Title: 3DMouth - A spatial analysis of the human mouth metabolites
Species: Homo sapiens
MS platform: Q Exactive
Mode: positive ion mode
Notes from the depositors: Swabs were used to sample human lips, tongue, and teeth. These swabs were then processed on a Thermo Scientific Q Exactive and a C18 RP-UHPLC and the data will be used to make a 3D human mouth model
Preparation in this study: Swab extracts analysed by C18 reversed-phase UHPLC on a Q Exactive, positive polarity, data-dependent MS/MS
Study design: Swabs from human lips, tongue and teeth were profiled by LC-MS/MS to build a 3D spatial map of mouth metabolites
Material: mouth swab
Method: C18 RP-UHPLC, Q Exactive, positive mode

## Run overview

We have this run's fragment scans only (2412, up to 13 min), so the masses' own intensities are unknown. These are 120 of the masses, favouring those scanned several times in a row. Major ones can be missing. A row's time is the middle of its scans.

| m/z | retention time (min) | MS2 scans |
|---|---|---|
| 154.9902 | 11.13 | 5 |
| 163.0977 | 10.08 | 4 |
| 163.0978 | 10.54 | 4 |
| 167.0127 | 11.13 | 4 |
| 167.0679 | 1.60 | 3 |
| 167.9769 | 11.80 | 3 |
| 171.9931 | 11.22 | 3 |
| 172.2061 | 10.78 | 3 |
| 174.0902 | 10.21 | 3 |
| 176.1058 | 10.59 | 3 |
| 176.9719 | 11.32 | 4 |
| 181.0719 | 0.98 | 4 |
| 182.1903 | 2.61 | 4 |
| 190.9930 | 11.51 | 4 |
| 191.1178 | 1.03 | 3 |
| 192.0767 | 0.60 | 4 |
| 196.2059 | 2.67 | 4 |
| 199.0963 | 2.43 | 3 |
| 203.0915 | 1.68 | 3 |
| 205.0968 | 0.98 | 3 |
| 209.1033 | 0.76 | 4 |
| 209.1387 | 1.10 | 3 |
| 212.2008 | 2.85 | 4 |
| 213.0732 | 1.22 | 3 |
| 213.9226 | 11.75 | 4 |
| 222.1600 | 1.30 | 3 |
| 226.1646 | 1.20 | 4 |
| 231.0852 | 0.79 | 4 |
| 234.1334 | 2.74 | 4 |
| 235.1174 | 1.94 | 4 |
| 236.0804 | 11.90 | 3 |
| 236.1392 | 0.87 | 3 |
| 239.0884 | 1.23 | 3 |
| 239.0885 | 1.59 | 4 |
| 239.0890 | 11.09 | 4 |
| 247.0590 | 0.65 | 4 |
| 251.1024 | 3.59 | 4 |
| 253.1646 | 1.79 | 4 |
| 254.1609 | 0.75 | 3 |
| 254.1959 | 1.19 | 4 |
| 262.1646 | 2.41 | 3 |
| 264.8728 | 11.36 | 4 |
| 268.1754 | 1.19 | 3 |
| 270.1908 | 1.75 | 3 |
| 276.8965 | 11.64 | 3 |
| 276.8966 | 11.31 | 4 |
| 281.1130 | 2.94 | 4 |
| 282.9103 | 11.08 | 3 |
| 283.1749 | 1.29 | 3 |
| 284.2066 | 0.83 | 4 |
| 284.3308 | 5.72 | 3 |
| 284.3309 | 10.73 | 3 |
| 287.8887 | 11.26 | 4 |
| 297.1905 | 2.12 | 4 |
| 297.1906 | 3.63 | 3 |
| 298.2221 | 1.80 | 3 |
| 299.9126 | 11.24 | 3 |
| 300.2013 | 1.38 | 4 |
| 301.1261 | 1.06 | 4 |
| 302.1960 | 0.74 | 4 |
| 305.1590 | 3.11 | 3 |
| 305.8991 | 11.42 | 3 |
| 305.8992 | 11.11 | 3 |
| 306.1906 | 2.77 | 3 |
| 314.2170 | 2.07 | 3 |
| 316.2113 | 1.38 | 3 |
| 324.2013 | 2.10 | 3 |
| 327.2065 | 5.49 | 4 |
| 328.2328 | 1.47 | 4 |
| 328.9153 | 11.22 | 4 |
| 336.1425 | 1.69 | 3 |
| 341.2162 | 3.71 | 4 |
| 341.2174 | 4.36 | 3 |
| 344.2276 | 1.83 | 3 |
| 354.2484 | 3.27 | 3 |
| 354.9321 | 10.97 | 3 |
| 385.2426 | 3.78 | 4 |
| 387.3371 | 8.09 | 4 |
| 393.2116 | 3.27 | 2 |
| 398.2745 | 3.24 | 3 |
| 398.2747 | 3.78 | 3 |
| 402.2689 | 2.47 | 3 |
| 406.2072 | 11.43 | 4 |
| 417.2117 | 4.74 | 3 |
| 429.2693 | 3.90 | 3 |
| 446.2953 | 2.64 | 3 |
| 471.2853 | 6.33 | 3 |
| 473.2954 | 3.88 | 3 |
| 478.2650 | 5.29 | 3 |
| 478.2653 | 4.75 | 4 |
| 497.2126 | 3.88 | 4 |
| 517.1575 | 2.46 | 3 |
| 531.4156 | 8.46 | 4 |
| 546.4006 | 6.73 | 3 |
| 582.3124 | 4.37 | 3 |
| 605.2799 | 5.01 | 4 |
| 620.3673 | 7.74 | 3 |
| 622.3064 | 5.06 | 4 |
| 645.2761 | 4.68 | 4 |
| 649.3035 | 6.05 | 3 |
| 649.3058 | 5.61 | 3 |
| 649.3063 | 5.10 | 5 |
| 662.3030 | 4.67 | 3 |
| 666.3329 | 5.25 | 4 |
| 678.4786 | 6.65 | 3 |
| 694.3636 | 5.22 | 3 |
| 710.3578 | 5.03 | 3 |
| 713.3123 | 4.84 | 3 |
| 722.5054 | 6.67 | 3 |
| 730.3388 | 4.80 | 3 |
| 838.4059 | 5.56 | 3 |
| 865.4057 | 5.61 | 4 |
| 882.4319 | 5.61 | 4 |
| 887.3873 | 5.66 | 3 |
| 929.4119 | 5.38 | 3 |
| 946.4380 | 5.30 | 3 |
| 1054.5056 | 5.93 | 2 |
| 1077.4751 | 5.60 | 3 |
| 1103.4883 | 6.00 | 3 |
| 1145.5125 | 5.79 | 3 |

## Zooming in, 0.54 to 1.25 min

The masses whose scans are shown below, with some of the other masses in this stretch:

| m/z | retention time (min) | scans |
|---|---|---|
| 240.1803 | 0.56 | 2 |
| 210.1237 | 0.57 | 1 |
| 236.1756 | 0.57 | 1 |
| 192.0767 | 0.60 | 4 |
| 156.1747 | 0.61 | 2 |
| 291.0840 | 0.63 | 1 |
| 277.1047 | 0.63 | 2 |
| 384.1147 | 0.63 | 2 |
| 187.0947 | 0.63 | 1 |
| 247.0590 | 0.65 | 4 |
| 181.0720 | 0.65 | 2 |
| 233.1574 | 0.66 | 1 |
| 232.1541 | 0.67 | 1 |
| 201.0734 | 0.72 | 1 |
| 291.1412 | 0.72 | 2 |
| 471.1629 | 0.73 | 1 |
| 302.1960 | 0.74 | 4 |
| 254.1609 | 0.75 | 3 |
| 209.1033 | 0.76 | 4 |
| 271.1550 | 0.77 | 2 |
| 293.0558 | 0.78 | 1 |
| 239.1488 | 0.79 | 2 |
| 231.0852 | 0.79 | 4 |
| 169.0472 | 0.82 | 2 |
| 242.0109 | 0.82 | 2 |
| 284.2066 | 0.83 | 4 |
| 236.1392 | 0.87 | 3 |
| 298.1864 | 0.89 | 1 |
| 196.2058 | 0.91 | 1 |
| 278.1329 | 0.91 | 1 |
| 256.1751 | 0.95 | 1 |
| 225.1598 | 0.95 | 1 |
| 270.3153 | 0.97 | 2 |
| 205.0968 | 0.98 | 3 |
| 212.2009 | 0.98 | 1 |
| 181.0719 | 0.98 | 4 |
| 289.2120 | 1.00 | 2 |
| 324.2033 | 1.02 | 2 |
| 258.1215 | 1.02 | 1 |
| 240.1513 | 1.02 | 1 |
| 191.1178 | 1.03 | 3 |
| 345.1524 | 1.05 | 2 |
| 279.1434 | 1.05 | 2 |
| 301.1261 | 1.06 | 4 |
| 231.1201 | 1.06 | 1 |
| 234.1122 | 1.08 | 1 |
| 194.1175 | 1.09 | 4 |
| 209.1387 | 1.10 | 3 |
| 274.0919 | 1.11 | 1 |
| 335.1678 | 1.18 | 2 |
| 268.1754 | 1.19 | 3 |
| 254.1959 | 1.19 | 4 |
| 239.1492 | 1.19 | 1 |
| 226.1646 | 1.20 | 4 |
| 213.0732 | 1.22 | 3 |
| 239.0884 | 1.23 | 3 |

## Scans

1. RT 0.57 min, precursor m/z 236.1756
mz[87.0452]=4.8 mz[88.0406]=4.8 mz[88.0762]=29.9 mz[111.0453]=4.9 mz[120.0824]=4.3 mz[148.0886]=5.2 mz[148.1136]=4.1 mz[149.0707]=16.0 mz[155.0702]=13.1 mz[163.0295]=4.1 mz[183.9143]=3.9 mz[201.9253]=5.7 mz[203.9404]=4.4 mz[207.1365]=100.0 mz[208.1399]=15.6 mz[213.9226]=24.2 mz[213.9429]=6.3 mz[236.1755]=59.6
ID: Small ions: 88.0762 C4H10NO+. Tentative formulas, best first: C13H22N3O+ 0.16.

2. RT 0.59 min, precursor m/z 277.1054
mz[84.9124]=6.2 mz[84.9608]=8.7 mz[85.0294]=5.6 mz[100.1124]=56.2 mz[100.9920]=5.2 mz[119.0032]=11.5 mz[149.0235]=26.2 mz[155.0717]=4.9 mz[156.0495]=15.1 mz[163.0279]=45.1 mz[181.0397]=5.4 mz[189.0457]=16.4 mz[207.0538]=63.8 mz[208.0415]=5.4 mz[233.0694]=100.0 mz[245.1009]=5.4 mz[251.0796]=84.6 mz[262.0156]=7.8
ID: Small ions: 100.1124 C6H14N+, 85.0294 C4H5O2+.

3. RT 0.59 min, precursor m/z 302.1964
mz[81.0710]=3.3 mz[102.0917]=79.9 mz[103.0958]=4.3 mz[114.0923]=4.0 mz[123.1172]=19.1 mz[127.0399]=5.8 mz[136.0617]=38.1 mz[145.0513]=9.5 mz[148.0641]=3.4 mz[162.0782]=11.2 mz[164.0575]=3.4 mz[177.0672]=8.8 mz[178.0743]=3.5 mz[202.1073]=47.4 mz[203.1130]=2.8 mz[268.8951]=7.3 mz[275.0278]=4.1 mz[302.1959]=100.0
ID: C15H28NO5+; most likely C15H27NO5 as [M+H]+. No structure assigned. This scan alone may not settle the call.
Ranked candidates for C15H27NO5 [M+H]+:
  CC1(C)CC(O)CC(C)(C)N1CCOC(=O)CCC(=O)O: 0.42
  something else: 0.58

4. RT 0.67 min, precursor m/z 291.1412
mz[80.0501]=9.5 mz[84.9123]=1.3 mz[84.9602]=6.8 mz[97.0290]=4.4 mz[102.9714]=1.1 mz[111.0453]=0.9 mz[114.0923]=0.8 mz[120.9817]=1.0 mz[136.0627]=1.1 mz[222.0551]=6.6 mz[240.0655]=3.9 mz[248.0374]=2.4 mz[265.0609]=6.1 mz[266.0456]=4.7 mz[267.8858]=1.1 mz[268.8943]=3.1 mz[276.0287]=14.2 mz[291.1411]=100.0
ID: Small ions: 111.0453 C6H7O2+, 80.0501 C5H6N+.

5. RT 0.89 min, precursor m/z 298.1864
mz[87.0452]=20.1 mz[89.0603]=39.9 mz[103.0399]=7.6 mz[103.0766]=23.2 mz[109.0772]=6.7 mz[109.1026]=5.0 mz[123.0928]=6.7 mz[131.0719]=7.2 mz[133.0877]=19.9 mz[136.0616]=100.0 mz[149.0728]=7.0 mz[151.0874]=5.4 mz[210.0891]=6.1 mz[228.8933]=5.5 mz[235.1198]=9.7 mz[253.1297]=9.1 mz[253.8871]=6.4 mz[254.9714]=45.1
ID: Tentative composition C12H28NO7+. This scan alone may not settle the call.

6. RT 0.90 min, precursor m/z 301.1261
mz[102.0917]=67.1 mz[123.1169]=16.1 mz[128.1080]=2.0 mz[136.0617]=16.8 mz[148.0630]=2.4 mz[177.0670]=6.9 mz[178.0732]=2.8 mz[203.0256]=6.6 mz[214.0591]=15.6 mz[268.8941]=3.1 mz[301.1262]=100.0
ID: C13H18N4NaO3+; most likely C13H18N4O3 as [M+Na]+. No structure assigned. Another ion of the same compound would help confirm this.

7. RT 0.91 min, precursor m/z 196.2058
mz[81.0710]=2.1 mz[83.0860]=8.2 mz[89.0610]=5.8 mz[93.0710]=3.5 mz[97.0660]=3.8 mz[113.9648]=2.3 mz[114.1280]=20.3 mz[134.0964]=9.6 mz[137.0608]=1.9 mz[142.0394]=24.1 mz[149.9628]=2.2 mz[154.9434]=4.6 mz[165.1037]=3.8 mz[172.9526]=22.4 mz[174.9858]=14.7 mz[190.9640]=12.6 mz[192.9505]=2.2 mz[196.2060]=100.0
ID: Peaks explained: 114.1280 C7H16N+, 93.0710 C7H9+, 83.0860 C6H11+. The ion is C13H26N+.

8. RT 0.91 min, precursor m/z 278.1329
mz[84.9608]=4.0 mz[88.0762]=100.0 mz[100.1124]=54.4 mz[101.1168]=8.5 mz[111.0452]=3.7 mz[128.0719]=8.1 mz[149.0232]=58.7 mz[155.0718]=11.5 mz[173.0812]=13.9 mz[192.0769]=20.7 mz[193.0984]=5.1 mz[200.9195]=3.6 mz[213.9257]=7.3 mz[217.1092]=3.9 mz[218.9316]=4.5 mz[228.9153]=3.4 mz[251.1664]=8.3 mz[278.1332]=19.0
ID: Small ions: 100.1124 C6H14N+, 88.0762 C4H10NO+.

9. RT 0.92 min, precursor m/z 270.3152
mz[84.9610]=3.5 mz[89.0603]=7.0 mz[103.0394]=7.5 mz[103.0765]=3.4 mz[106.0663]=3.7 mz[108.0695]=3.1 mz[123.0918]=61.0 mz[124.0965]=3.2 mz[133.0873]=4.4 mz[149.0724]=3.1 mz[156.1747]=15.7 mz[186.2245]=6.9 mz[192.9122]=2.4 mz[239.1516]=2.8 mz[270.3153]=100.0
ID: Tentative composition C18H40N+. This scan alone may not settle the call.

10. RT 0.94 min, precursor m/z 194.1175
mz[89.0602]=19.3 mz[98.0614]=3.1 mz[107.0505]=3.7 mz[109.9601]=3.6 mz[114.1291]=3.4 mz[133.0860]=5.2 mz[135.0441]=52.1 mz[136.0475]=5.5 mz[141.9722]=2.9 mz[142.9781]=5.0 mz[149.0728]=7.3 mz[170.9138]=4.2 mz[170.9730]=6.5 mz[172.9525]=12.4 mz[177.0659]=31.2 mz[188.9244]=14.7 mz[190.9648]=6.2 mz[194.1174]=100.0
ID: Losses from the precursor: C3H9N to 135.0441. Fragments: 135.0441 C8H7O2+, 107.0505 C7H7O+. The ion is C11H16NO2+.

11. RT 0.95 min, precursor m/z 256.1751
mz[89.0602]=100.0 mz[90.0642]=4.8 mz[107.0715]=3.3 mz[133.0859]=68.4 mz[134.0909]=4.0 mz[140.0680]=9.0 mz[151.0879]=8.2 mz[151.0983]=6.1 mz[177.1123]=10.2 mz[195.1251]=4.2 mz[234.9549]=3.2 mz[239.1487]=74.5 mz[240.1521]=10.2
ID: Losses from the precursor: NH3 to 239.1487. Assigned ions: 239.1487 C10H23O6+, 177.1123 C8H17O4+, 89.0602 C4H9O2+. [M+NH4]+ of C10H22O6, probably pentaethylene glycol, OCCOCCOCCOCCOCCO. Class: Organooxygen compounds.
Ranked candidates for C10H22O6 [M+NH4]+:
  pentaethylene glycol, OCCOCCOCCOCCOCCO: 0.90
  something else: 0.10

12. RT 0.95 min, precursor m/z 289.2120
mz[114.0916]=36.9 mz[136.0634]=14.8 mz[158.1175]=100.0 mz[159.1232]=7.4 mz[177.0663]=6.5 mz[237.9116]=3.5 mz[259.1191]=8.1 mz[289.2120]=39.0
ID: C14H29N2O4+; most likely C14H28N2O4 as [M+H]+. No structure assigned.

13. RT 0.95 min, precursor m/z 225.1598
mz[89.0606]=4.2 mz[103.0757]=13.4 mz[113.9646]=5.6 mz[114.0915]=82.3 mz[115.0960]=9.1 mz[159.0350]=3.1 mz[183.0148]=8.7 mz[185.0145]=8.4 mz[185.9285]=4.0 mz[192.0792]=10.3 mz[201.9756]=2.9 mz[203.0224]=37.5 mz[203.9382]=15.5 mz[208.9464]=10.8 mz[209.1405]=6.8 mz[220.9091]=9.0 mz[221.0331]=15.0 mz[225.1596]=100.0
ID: Tentative composition C12H21N2O2+.

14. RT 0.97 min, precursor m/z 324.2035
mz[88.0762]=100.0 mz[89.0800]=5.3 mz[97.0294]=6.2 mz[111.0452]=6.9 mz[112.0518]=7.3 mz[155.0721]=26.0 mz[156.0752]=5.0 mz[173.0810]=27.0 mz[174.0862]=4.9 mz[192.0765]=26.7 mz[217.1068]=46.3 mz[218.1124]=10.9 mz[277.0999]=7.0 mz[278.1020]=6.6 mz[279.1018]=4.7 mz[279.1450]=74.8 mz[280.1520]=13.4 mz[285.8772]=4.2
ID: Losses from the precursor: C2H7N to 279.1450. Small ions: 111.0452 C6H7O2+, 97.0294 C5H5O2+, 88.0762 C4H10NO+.

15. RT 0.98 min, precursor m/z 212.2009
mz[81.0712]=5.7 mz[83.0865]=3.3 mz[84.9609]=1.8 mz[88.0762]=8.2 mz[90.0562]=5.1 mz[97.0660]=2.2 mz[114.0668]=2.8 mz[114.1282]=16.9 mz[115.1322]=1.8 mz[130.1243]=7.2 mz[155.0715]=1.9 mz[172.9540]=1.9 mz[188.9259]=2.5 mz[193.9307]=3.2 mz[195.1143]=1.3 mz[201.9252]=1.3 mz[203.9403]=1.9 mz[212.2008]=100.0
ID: C13H26NO+; most likely C13H25NO as [M+H]+. No structure assigned. This scan alone may not settle the call.

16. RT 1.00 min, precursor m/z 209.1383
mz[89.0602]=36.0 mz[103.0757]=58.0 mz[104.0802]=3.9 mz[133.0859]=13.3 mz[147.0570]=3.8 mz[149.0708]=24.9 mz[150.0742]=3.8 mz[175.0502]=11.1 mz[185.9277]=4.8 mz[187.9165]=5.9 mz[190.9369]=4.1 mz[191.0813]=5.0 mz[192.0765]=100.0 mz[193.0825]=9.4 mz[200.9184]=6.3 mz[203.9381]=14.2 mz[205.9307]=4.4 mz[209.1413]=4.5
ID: The ion is C9H21O5+. Some main peaks are unassigned, so the spectrum may be mixed.

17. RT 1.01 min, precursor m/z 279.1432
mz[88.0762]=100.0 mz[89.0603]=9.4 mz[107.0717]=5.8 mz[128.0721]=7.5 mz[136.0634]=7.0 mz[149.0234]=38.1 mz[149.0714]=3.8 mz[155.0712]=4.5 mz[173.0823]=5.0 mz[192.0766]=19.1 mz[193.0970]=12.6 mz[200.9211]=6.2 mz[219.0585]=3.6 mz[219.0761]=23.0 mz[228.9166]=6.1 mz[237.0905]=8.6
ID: Elutes with scan 6, and the two masses fit one molecule, C13H18N4O3, as [M+Na]+ there and [M+H]+ here. The ion is then C13H19N4O3+.

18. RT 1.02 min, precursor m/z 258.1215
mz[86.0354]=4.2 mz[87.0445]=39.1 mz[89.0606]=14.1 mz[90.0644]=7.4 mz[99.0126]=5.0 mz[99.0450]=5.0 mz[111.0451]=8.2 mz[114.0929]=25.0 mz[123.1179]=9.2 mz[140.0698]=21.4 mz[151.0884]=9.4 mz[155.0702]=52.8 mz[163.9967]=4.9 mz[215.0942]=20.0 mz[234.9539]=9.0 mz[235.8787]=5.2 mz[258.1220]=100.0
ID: C12H17N3NaO2+; most likely C12H17N3O2 as [M+Na]+. No structure assigned. Another ion of the same compound would help confirm this.

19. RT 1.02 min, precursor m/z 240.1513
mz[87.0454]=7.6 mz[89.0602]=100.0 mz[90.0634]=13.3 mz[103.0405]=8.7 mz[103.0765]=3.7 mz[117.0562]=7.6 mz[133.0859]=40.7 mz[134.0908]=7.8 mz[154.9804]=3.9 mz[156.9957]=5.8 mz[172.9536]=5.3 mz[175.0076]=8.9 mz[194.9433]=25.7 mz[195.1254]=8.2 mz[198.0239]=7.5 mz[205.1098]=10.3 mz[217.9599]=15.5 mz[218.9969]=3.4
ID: [M+H]+ of C10H22O6; best candidate, uncertain: pentaethylene glycol, OCCOCCOCCOCCOCCO. Class: Organooxygen compounds. The selected precursor is its M+1 isotope peak.

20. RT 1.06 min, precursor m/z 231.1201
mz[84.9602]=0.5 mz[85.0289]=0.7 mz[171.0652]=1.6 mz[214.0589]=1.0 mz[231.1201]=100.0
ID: Tentative composition C9H20NaO5+. This scan alone may not settle the call.

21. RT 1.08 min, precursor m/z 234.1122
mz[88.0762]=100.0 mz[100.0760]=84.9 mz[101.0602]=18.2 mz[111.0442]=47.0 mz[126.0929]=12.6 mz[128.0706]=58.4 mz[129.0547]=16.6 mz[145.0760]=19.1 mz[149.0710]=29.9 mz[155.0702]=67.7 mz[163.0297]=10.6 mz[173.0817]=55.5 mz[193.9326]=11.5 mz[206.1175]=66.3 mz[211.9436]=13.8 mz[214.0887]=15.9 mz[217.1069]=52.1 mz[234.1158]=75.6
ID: Losses from the precursor: CO to 206.1175. Small ions: 88.0762 C4H10NO+. Tentative formulas, best first: C13H16NO3+ 0.86. The first would be C13H15NO3 as [M+H]+.

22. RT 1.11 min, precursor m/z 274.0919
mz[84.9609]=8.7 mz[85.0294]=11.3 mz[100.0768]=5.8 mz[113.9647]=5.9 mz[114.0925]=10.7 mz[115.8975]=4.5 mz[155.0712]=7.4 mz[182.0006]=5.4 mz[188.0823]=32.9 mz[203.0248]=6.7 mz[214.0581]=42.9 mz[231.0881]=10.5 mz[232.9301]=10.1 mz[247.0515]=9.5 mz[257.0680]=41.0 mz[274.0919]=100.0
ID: Losses from the precursor: HNCO to 231.0881. C10H13N5NaO3+; most likely C10H13N5O3 as [M+Na]+. No structure assigned. Another ion of the same compound would help confirm this.

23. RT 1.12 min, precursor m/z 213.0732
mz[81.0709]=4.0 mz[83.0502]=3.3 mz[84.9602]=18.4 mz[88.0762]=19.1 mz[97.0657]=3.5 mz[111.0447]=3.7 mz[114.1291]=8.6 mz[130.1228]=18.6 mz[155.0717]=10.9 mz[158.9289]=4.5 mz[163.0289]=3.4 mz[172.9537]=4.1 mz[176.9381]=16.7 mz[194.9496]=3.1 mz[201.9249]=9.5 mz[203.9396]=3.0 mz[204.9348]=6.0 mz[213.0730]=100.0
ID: Tentative composition C8H14NaO5+. This scan alone may not settle the call.

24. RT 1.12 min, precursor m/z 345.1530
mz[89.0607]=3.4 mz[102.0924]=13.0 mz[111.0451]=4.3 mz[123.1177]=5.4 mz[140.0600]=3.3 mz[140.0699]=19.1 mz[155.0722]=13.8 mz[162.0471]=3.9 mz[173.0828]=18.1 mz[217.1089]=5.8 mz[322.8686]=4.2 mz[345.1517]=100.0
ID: The ion is C14H26NaO8+. Another ion of the same compound would help confirm this.

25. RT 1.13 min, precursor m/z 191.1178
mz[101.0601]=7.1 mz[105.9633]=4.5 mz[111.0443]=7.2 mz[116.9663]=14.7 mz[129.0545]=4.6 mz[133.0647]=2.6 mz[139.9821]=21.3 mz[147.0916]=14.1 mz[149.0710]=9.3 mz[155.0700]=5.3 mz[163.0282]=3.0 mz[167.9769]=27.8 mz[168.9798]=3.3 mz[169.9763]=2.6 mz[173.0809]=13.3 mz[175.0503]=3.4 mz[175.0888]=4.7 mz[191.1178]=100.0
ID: Losses from the precursor: C3H6 to 149.0710. Tentative composition C11H15N2O+. This scan alone may not settle the call.

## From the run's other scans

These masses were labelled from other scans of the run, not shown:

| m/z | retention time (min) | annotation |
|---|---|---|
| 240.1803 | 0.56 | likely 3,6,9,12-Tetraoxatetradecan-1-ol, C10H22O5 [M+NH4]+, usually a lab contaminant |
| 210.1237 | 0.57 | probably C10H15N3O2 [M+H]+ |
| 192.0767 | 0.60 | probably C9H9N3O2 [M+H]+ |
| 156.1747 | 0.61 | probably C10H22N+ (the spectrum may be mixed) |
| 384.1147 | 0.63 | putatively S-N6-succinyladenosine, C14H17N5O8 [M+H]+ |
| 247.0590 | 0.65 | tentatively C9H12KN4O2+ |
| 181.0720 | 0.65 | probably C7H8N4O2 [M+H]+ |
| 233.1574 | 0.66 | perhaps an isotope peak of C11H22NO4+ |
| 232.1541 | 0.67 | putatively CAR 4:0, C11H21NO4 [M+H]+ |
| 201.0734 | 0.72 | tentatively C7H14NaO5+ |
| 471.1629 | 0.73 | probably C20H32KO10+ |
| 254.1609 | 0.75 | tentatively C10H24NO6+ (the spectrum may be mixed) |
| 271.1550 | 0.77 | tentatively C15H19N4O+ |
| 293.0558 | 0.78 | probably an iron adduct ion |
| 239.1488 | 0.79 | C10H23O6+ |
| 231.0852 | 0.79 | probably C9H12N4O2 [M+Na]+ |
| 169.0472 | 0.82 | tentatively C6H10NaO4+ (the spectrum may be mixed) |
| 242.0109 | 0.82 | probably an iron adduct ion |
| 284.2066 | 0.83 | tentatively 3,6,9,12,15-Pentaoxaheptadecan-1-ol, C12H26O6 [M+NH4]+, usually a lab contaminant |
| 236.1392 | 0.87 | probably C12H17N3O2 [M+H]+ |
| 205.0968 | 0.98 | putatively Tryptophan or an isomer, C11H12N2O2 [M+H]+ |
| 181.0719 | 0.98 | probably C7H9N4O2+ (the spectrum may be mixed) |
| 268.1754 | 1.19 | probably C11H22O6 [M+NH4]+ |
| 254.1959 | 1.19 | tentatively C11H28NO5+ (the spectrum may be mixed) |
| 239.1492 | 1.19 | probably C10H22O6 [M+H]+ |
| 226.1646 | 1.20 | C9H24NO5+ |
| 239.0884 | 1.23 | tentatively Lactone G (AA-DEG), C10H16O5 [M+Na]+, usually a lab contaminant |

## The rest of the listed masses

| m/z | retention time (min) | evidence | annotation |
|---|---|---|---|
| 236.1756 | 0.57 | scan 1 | unknown |
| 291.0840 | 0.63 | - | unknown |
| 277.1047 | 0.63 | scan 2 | unknown |
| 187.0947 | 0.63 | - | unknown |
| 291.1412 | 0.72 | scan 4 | unknown |
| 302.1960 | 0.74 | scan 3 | probably C15H27NO5 [M+H]+ |
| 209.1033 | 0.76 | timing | probably [M+H]+ of the molecule that gives 231.0852 (C9H12N4O2) |
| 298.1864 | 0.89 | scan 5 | tentatively C12H28NO7+ |
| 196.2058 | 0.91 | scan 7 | probably C13H26N+ |
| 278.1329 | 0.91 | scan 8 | unknown |
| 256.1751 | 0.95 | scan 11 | likely pentaethylene glycol, C10H22O6 [M+NH4]+, usually a lab contaminant |
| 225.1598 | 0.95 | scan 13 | tentatively C12H21N2O2+ |
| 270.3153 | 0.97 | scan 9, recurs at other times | tentatively C18H40N+ (perhaps background, or a peak's tail) |
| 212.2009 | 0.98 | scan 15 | probably C13H25NO [M+H]+ |
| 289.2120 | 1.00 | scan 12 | probably C14H28N2O4 [M+H]+ |
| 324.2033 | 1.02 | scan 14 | unknown |
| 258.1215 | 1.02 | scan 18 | probably C12H17N3O2 [M+Na]+ |
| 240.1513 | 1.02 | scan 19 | perhaps an isotope peak of C10H23O6+ |
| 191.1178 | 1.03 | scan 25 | tentatively C11H15N2O+ |
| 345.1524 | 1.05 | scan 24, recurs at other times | probably C14H26NaO8+ (perhaps background, or a peak's tail) |
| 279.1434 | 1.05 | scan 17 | probably C13H18N4O3 [M+H]+ |
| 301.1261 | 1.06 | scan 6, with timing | probably [M+Na]+ of the molecule that gives 279.1434 (C13H18N4O3) |
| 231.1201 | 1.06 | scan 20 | tentatively C9H20NaO5+ |
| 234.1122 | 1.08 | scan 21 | unknown |
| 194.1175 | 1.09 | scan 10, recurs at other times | probably C11H16NO2+ (perhaps background, or a peak's tail) |
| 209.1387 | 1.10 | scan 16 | probably C9H21O5+ (the spectrum may be mixed) |
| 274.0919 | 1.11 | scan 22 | probably C10H13N5O3 [M+Na]+ |
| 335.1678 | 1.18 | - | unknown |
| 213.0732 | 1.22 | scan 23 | tentatively C8H14NaO5+ |

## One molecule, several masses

- At 0.79 min, 2 masses probably come from one molecule, C9H12N4O2: 231.0852 [M+Na]+ and 209.1033 [M+H]+.
- At 1.05 min, 2 masses probably come from one molecule, C13H18N4O3: 279.1434 [M+H]+ and 301.1261 [M+Na]+.